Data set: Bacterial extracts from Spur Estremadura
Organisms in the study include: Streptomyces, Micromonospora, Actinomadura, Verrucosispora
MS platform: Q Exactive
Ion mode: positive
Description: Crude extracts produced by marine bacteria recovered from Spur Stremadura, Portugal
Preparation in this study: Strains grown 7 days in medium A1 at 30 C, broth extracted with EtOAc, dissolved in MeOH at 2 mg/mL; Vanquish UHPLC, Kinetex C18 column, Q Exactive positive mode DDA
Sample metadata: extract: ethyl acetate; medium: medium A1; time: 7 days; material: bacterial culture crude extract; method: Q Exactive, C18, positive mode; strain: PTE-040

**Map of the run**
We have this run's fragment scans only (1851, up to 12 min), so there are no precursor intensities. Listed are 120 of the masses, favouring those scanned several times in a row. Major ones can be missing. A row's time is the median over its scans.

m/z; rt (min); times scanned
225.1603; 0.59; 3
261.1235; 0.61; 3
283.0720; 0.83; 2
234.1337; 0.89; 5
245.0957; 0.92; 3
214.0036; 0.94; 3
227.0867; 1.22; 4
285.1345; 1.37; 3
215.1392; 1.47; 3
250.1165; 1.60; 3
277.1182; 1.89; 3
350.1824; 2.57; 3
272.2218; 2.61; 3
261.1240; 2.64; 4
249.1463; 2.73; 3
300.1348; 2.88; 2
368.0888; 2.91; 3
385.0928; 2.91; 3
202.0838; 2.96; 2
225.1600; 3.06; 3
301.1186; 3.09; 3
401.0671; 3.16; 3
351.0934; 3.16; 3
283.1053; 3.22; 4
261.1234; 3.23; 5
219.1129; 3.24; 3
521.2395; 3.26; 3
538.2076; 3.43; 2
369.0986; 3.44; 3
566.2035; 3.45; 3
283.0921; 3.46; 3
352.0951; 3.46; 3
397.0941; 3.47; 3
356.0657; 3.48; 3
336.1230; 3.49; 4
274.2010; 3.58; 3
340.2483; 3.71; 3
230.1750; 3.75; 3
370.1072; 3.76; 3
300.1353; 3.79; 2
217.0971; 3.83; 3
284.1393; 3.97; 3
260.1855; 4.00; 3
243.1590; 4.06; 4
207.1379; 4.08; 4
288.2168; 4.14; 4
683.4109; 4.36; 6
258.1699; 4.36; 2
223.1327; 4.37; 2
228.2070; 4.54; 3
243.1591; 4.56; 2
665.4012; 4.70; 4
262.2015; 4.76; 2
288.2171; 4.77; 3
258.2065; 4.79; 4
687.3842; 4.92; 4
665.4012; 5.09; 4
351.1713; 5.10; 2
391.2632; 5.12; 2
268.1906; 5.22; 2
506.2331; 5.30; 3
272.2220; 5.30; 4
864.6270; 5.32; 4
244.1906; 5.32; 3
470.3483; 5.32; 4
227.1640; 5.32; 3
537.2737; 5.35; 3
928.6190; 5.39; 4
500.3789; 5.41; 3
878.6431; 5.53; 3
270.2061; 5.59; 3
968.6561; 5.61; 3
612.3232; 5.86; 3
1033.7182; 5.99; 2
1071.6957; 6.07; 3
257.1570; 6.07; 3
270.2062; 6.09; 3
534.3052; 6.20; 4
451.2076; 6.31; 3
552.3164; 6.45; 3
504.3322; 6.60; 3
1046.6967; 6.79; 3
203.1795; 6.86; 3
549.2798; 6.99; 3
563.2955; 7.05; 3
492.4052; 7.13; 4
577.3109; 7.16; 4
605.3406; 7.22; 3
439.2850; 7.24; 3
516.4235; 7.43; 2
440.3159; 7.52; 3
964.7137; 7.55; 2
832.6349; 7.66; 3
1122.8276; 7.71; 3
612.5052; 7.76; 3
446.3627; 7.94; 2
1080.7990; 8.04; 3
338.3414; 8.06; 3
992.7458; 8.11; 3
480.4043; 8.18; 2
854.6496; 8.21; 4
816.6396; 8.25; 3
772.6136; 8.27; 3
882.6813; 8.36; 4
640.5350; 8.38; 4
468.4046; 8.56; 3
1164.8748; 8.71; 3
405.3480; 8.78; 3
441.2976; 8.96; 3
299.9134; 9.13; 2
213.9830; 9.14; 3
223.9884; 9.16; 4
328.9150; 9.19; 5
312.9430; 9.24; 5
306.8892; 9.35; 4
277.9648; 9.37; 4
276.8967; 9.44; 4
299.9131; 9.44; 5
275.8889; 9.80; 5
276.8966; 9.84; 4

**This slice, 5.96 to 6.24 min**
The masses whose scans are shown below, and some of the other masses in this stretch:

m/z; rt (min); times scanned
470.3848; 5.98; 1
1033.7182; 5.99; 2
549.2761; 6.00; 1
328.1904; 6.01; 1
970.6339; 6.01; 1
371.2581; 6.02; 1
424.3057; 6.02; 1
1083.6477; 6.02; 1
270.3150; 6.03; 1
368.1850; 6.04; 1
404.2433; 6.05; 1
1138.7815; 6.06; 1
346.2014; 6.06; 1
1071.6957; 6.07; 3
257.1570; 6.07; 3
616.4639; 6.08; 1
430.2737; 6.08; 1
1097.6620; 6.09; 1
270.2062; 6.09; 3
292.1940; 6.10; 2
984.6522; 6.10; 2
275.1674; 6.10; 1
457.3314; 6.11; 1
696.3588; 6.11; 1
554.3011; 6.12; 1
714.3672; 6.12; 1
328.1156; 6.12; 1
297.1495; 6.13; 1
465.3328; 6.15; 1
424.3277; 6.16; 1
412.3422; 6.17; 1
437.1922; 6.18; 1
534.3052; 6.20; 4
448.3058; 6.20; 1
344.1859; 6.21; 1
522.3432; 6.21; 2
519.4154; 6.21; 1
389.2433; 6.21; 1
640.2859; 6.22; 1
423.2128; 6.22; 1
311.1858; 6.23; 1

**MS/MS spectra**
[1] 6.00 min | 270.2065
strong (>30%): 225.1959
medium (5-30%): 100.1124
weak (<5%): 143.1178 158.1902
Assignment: Ion formula probably C15H28NO3+. Some main peaks are unassigned, so the spectrum may be mixed.

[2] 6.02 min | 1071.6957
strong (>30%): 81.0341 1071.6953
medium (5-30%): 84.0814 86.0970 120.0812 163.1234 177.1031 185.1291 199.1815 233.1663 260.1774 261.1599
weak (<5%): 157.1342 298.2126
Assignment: Low-mass fragments fit 163.1234 C10H15N2+, 120.0812 C8H10N+, 86.0970 C5H12N+. Commonly read as 86.0970 (leucine or isoleucine immonium), though other structures fit. No formula scored well. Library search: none.

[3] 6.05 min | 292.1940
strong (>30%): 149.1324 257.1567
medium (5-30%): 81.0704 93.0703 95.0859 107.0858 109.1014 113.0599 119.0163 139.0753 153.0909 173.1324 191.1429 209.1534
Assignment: C14H30NO3S+; most likely C14H26O3S as [M+NH4]+. No structure assigned. Confidence 0.91.
Assigned peaks: 257.1567 = C14H25O2S+ loss of H2O + NH3; 209.1534 = C13H21O2+; 191.1429 = C13H19O+; 173.1324 = C13H17+; 153.0909 = C9H13O2+; 149.1324 = C11H17+; 139.0753 = C8H11O2+; 119.0163 = C4H7O2S+; 113.0599 = C6H9O2+; 109.1014 = C8H13+; 107.0858 = C8H11+; 95.0859 = C7H11+; 93.0703 = C7H9+; 81.0704 = C6H9+

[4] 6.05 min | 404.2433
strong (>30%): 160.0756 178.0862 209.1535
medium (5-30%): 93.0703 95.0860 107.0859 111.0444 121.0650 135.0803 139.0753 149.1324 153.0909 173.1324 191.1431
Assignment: C23H34NO5+; most likely C23H33NO5 as [M+H]+. No structure assigned. Confidence 0.84.
Assigned peaks: 209.1535 = C13H21O2+; 191.1431 = C13H19O+; 178.0862 = C10H12NO2+; 173.1324 = C13H17+; 160.0756 = C10H10NO+; 153.0909 = C9H13O2+; 149.1324 = C11H17+; 139.0753 = C8H11O2+; 135.0803 = C9H11O+; 121.0650 = C8H9O+; 111.0444 = C6H7O2+; 107.0859 = C8H11+; 95.0860 = C7H11+; 93.0703 = C7H9+

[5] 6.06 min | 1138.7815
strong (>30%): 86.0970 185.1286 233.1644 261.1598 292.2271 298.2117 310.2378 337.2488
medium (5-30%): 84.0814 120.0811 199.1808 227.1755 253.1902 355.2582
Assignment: Low-mass fragments fit 120.0811 C8H10N+, 86.0970 C5H12N+. Commonly read as 120.0811 (phenylalanine immonium), 86.0970 (leucine or isoleucine immonium), though other structures fit. No formula scored well. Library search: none.

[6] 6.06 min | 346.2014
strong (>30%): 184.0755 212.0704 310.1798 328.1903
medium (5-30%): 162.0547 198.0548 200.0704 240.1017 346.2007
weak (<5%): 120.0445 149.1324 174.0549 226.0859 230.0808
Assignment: Formula only (level 4): ion C20H28NO4+; adduct uncertain.
Assigned peaks: 346.2007 = precursor; 328.1903 = C20H26NO3+ loss of H2O; 310.1798 = C20H24NO2+ loss of 2 H2O; 230.0808 = C13H12NO3+; 200.0704 = C12H10NO2+; 184.0755 = C12H10NO+; 174.0549 = C10H8NO2+; 162.0547 = C9H8NO2+

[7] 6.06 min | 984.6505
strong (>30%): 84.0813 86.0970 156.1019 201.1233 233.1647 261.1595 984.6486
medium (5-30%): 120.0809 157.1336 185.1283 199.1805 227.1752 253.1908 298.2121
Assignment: Low-mass fragments fit 157.1336 C8H17N2O+, 156.1019 C8H14NO2+, 120.0809 C8H10N+, 86.0970 C5H12N+, 84.0813 C5H10N+. Commonly read as 120.0809 (phenylalanine immonium), 86.0970 (leucine or isoleucine immonium), 84.0813 (lysine or pipecolate immonium), though other structures fit. No formula scored well. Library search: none.

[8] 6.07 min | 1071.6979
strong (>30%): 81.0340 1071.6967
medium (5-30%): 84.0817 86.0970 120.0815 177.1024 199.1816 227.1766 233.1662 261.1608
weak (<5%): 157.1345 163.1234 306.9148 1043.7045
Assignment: Low-mass fragments fit 163.1234 C10H15N2+, 86.0970 C5H12N+, 81.0340 C5H5O+. Commonly read as 86.0970 (leucine or isoleucine immonium), though other structures fit. No formula scored well. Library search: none.

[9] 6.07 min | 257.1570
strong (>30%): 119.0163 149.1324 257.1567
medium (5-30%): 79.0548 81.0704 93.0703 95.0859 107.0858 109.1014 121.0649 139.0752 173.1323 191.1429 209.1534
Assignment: Comes out with scan 3, and together they fit one molecule, C14H26O3S, as [M+NH4]+ there and [M+H-H2O]+ here. So this ion is probably C14H25O2S+.
Assigned peaks: 257.1567 = precursor; 209.1534 = C13H21O2+ loss of CH4S; 191.1429 = C13H19O+; 173.1323 = C13H17+; 149.1324 = C11H17+; 139.0752 = C8H11O2+; 121.0649 = C8H9O+; 119.0163 = C4H7O2S+; 109.1014 = C8H13+; 107.0858 = C8H11+; 95.0859 = C7H11+; 93.0703 = C7H9+; 81.0704 = C6H9+; 79.0548 = C6H7+

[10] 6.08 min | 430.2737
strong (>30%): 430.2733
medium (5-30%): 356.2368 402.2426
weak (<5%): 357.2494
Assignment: Ion formula C29H36NO2+; adduct and structure open. Confidence 0.97.
Assigned peaks: 430.2733 = precursor; 402.2426 = C27H32NO2+ loss of C2H4; 356.2368 = C26H30N+ loss of C3H6O2

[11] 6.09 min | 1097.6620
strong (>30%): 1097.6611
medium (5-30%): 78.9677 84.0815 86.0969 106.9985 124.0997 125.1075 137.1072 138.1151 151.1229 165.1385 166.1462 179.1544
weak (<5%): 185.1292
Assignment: Low-mass fragments fit 165.1385 C10H17N2+, 151.1229 C9H15N2+, 137.1072 C8H13N2+, 125.1075 C7H13N2+, 86.0969 C5H12N+. Commonly read as 86.0969 (leucine or isoleucine immonium), though other structures fit. No formula scored well. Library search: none.

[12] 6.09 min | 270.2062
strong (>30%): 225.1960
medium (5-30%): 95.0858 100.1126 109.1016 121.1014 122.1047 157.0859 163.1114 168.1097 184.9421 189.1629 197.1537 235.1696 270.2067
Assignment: Ion formula probably C15H28NO3+.

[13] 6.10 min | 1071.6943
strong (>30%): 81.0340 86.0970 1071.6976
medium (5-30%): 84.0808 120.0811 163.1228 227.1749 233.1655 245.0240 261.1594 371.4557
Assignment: Low-mass fragments fit 163.1228 C10H15N2+, 120.0811 C8H10N+, 86.0970 C5H12N+, 84.0808 C5H10N+, 81.0340 C5H5O+. Commonly read as 120.0811 (phenylalanine immonium), 86.0970 (leucine or isoleucine immonium), though other structures fit. No formula scored well. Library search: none.

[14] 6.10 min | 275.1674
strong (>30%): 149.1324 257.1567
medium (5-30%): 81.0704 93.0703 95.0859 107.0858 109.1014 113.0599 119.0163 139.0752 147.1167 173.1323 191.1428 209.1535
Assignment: Appears at about the same time as scan 3, and together they fit one molecule, C14H26O3S, as [M+NH4]+ there and [M+H]+ here. The ion is then C14H27O3S+.
Assigned peaks: 257.1567 = C14H25O2S+ loss of H2O; 209.1535 = C13H21O2+; 191.1428 = C13H19O+; 173.1323 = C13H17+; 149.1324 = C11H17+; 147.1167 = C11H15+; 139.0752 = C8H11O2+; 119.0163 = C4H7O2S+; 113.0599 = C6H9O2+; 109.1014 = C8H13+; 107.0858 = C8H11+; 95.0859 = C7H11+; 93.0703 = C7H9+; 81.0704 = C6H9+

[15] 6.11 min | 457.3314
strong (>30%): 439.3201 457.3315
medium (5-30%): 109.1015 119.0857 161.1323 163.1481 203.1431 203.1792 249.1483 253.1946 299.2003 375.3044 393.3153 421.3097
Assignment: Neutral losses: H2O to 439.3201, 2 H2O to 421.3097, CH2O2 + H2O to 393.3153. Low-mass fragments fit 163.1481 C12H19+, 161.1323 C12H17+, 119.0857 C9H11+, 109.1015 C8H13+. No formula scored well. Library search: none.

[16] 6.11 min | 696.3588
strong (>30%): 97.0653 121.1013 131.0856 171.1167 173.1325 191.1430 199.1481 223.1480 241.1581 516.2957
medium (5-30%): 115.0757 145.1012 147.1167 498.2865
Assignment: Ion formula probably C35H54NO13+. Confidence 0.81.
Assigned peaks: 516.2957 = C29H42NO7+; 498.2865 = C29H40NO6+; 241.1581 = C17H21O+; 223.1480 = C17H19+; 199.1481 = C15H19+; 191.1430 = C13H19O+; 173.1325 = C13H17+; 171.1167 = C13H15+; 147.1167 = C11H15+; 145.1012 = C11H13+; 131.0856 = C10H11+; 121.1013 = C9H13+; 115.0757 = C6H11O2+; 97.0653 = C6H9O+

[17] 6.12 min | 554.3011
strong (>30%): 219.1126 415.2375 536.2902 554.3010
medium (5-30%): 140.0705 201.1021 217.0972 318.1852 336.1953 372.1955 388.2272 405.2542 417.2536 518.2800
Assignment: C34H40N3O4+; most likely C34H39N3O4 as [M+H]+. No structure assigned. Confidence 0.71.
Assigned peaks: 554.3010 = precursor; 536.2902 = C34H38N3O3+ loss of H2O; 518.2800 = C34H36N3O2+ loss of 2 H2O; 417.2536 = C27H33N2O2+; 415.2375 = C27H31N2O2+; 405.2542 = C26H33N2O2+; 388.2272 = C26H30NO2+; 372.1955 = C25H26NO2+; 336.1953 = C22H26NO2+; 318.1852 = C22H24NO+; 219.1126 = C12H15N2O2+; 217.0972 = C12H13N2O2+; 201.1021 = C12H13N2O+; 140.0705 = C7H10NO2+

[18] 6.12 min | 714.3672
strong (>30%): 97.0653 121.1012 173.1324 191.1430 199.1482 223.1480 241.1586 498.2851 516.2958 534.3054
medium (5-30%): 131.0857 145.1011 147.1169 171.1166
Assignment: Neutral losses: C6H12O6 to 534.3054. Low-mass fragments fit 173.1324 C13H17+, 171.1166 C13H15+, 147.1169 C11H15+, 145.1011 C11H13+, 131.0857 C10H11+, 121.1012 C9H13+, 97.0653 C6H9O+. Formula candidates: C39H56NO9S+, score 0.49. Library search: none.

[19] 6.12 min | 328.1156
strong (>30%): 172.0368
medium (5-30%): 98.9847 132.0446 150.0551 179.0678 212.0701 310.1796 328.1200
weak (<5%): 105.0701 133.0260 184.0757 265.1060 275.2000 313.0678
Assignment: Formula candidates: C16H17F3NO3+, score 0.10; C16H19NNaO5+, score 0.08. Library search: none.

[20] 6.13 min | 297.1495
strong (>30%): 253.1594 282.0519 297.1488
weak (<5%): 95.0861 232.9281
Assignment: Appears at about the same time as scan 3, and the two masses fit one molecule, C14H26O3S, as [M+NH4]+ there and [M+Na]+ here. The ion is then C14H26NaO3S+.
Assigned peaks: 297.1488 = precursor; 253.1594 = C13H26NaOS+ loss of CO2

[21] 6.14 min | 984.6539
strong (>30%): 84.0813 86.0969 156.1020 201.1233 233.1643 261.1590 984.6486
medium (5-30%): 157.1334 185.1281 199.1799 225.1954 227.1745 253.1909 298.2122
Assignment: Low-mass fragments fit 157.1334 C8H17N2O+, 156.1020 C8H14NO2+, 86.0969 C5H12N+, 84.0813 C5H10N+. Commonly read as 86.0969 (leucine or isoleucine immonium), 84.0813 (lysine or pipecolate immonium), though other structures fit. No formula scored well. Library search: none.

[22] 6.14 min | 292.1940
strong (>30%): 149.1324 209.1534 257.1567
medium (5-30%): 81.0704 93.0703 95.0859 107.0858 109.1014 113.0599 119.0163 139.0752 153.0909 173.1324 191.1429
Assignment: C14H30NO3S+; most likely C14H26O3S as [M+NH4]+. No structure assigned. Confidence 0.91.
Assigned peaks: 257.1567 = C14H25O2S+ loss of H2O + NH3; 209.1534 = C13H21O2+; 191.1429 = C13H19O+; 173.1324 = C13H17+; 153.0909 = C9H13O2+; 149.1324 = C11H17+; 139.0752 = C8H11O2+; 119.0163 = C4H7O2S+; 113.0599 = C6H9O2+; 109.1014 = C8H13+; 107.0858 = C8H11+; 95.0859 = C7H11+; 93.0703 = C7H9+; 81.0704 = C6H9+

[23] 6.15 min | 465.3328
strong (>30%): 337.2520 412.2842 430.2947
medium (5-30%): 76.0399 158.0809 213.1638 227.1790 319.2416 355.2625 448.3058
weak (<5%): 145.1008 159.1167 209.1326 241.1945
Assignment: Ion formula C26H45N2O5+; adduct and structure open. Confidence 1.00. Likely class: Steroids and steroid derivatives.
Assigned peaks: 448.3058 = C26H42NO5+ loss of NH3; 430.2947 = C26H40NO4+ loss of H2O + NH3; 412.2842 = C26H38NO3+ loss of 2 H2O + NH3; 355.2625 = C24H35O2+; 337.2520 = C24H33O+; 319.2416 = C24H31+; 241.1945 = C18H25+; 227.1790 = C17H23+; 213.1638 = C16H21+; 159.1167 = C12H15+; 158.0809 = C7H12NO3+; 76.0399 = C2H6NO2+

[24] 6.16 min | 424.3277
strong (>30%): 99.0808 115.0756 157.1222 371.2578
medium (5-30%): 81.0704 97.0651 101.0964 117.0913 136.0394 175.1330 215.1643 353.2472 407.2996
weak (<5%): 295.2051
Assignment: [M+NH4]+ of C21H42O7; best candidate, uncertain: C=CCOCC(C)OCC(C)OCC(C)OCC(C)OCC(C)OCC(C)O. Confidence 0.60. Likely class: Organooxygen compounds.
Assigned peaks: 407.2996 = C21H43O7+ loss of NH3; 215.1643 = C12H23O3+; 175.1330 = C9H19O3+; 157.1222 = C9H17O2+; 117.0913 = C6H13O2+; 115.0756 = C6H11O2+; 101.0964 = C6H13O+; 99.0808 = C6H11O+; 97.0651 = C6H9O+; 81.0704 = C6H9+
Possible structures for C21H42O7 [M+NH4]+ (probability): C=CCOCC(C)OCC(C)OCC(C)OCC(C)OCC(C)OCC(C)O 60%; none of these 40%

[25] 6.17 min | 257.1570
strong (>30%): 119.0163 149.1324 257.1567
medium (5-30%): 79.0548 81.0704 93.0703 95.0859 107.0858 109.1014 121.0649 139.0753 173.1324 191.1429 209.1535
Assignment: Elutes with scan 3, and the two masses fit one molecule, C14H26O3S, as [M+NH4]+ there and [M+H-H2O]+ here. That would make the ion C14H25O2S+.
Assigned peaks: 257.1567 = precursor; 209.1535 = C13H21O2+ loss of CH4S; 191.1429 = C13H19O+; 173.1324 = C13H17+; 149.1324 = C11H17+; 139.0753 = C8H11O2+; 121.0649 = C8H9O+; 119.0163 = C4H7O2S+; 109.1014 = C8H13+; 107.0858 = C8H11+; 95.0859 = C7H11+; 93.0703 = C7H9+; 81.0704 = C6H9+; 79.0548 = C6H7+

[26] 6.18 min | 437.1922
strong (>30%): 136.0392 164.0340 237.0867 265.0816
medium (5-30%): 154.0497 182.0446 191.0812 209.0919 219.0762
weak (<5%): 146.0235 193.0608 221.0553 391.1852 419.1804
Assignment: C21H29N2O8+; most likely C21H28N2O8 as [M+H]+. No structure assigned. Confidence 0.99. Likely class: Benzene and substituted derivatives.
Assigned peaks: 265.0816 = C12H13N2O5+; 237.0867 = C11H13N2O4+; 219.0762 = C11H11N2O3+; 209.0919 = C10H13N2O3+; 191.0812 = C10H11N2O2+; 182.0446 = C8H8NO4+; 164.0340 = C8H6NO3+; 154.0497 = C7H8NO3+; 136.0392 = C7H6NO2+
Possible structures for C21H28N2O8 [M+H]+ (probability): Deisovalerylblastmycin, CCCCC1C(=O)OC(C)C(NC(=O)c2cccc(NC=O)c2O)C(=O)OC(C)C1O 49%; none of these 51%

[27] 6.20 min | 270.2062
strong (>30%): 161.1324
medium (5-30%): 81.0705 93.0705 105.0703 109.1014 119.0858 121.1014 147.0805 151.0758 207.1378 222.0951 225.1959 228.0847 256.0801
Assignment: C15H28NO3+; most likely C15H24O3 as [M+NH4]+. No structure assigned. Confidence 0.88.
Assigned peaks: 207.1378 = C13H19O2+; 161.1324 = C12H17+; 147.0805 = C10H11O+; 121.1014 = C9H13+; 119.0858 = C9H11+; 109.1014 = C8H13+; 105.0703 = C8H9+; 93.0705 = C7H9+; 81.0705 = C6H9+

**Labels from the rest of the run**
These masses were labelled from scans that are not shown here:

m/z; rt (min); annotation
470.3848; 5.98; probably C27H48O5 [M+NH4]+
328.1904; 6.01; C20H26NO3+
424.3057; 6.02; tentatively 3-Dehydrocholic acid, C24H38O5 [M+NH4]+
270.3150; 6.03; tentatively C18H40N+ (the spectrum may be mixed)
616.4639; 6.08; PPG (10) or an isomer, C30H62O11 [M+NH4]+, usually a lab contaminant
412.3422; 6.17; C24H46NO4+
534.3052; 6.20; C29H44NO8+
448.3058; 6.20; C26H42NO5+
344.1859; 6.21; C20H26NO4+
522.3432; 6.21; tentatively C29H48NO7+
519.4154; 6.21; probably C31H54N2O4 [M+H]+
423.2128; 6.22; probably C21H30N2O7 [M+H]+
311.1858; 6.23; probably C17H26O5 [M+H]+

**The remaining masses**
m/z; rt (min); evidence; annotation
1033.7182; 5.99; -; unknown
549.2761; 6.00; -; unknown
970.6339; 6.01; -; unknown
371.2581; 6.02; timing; probably [M+H-2H2O]+ of the molecule that gives 424.3057 (tentatively 3-Dehydrocholic acid)
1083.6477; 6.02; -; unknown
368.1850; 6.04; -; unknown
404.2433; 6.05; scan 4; probably C23H33NO5 [M+H]+
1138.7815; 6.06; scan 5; unknown
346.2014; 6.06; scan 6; C20H28NO4+
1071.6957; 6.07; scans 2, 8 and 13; unknown
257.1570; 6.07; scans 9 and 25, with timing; probably [M+H-H2O]+ of the molecule that gives 292.1940 (C14H26O3S)
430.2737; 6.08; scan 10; C29H36NO2+
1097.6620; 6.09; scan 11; unknown
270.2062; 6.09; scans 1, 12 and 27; probably C15H24O3 [M+NH4]+
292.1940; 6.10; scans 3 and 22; probably C14H26O3S [M+NH4]+
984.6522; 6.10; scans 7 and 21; unknown
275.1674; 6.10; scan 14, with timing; probably [M+H]+ of the molecule that gives 292.1940 (C14H26O3S)
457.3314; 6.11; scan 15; unknown
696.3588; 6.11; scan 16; tentatively C35H54NO13+
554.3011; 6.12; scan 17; probably C34H39N3O4 [M+H]+
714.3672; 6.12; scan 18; unknown
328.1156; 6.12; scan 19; unknown
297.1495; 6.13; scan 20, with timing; probably [M+Na]+ of the molecule that gives 292.1940 (C14H26O3S)
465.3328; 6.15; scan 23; C26H45N2O5+
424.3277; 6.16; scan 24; tentatively C=CCOCC(C)OCC(C)OCC(C)OCC(C)OCC(C)OCC(C)O, C21H42O7 [M+NH4]+, usually a lab contaminant
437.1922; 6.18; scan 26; probably C21H28N2O8 [M+H]+
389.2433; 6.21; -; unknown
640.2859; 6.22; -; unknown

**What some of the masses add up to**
- At 6.02 min, 2 masses probably come from one molecule, tentatively 3-Dehydrocholic acid (C24H38O5): 424.3057 [M+NH4]+ and 371.2581 [M+H-2H2O]+.
- At 6.10 min, 4 masses probably come from one molecule, C14H26O3S: 292.1940 [M+NH4]+, 275.1674 [M+H]+, 297.1495 [M+Na]+ and 257.1570 [M+H-H2O]+.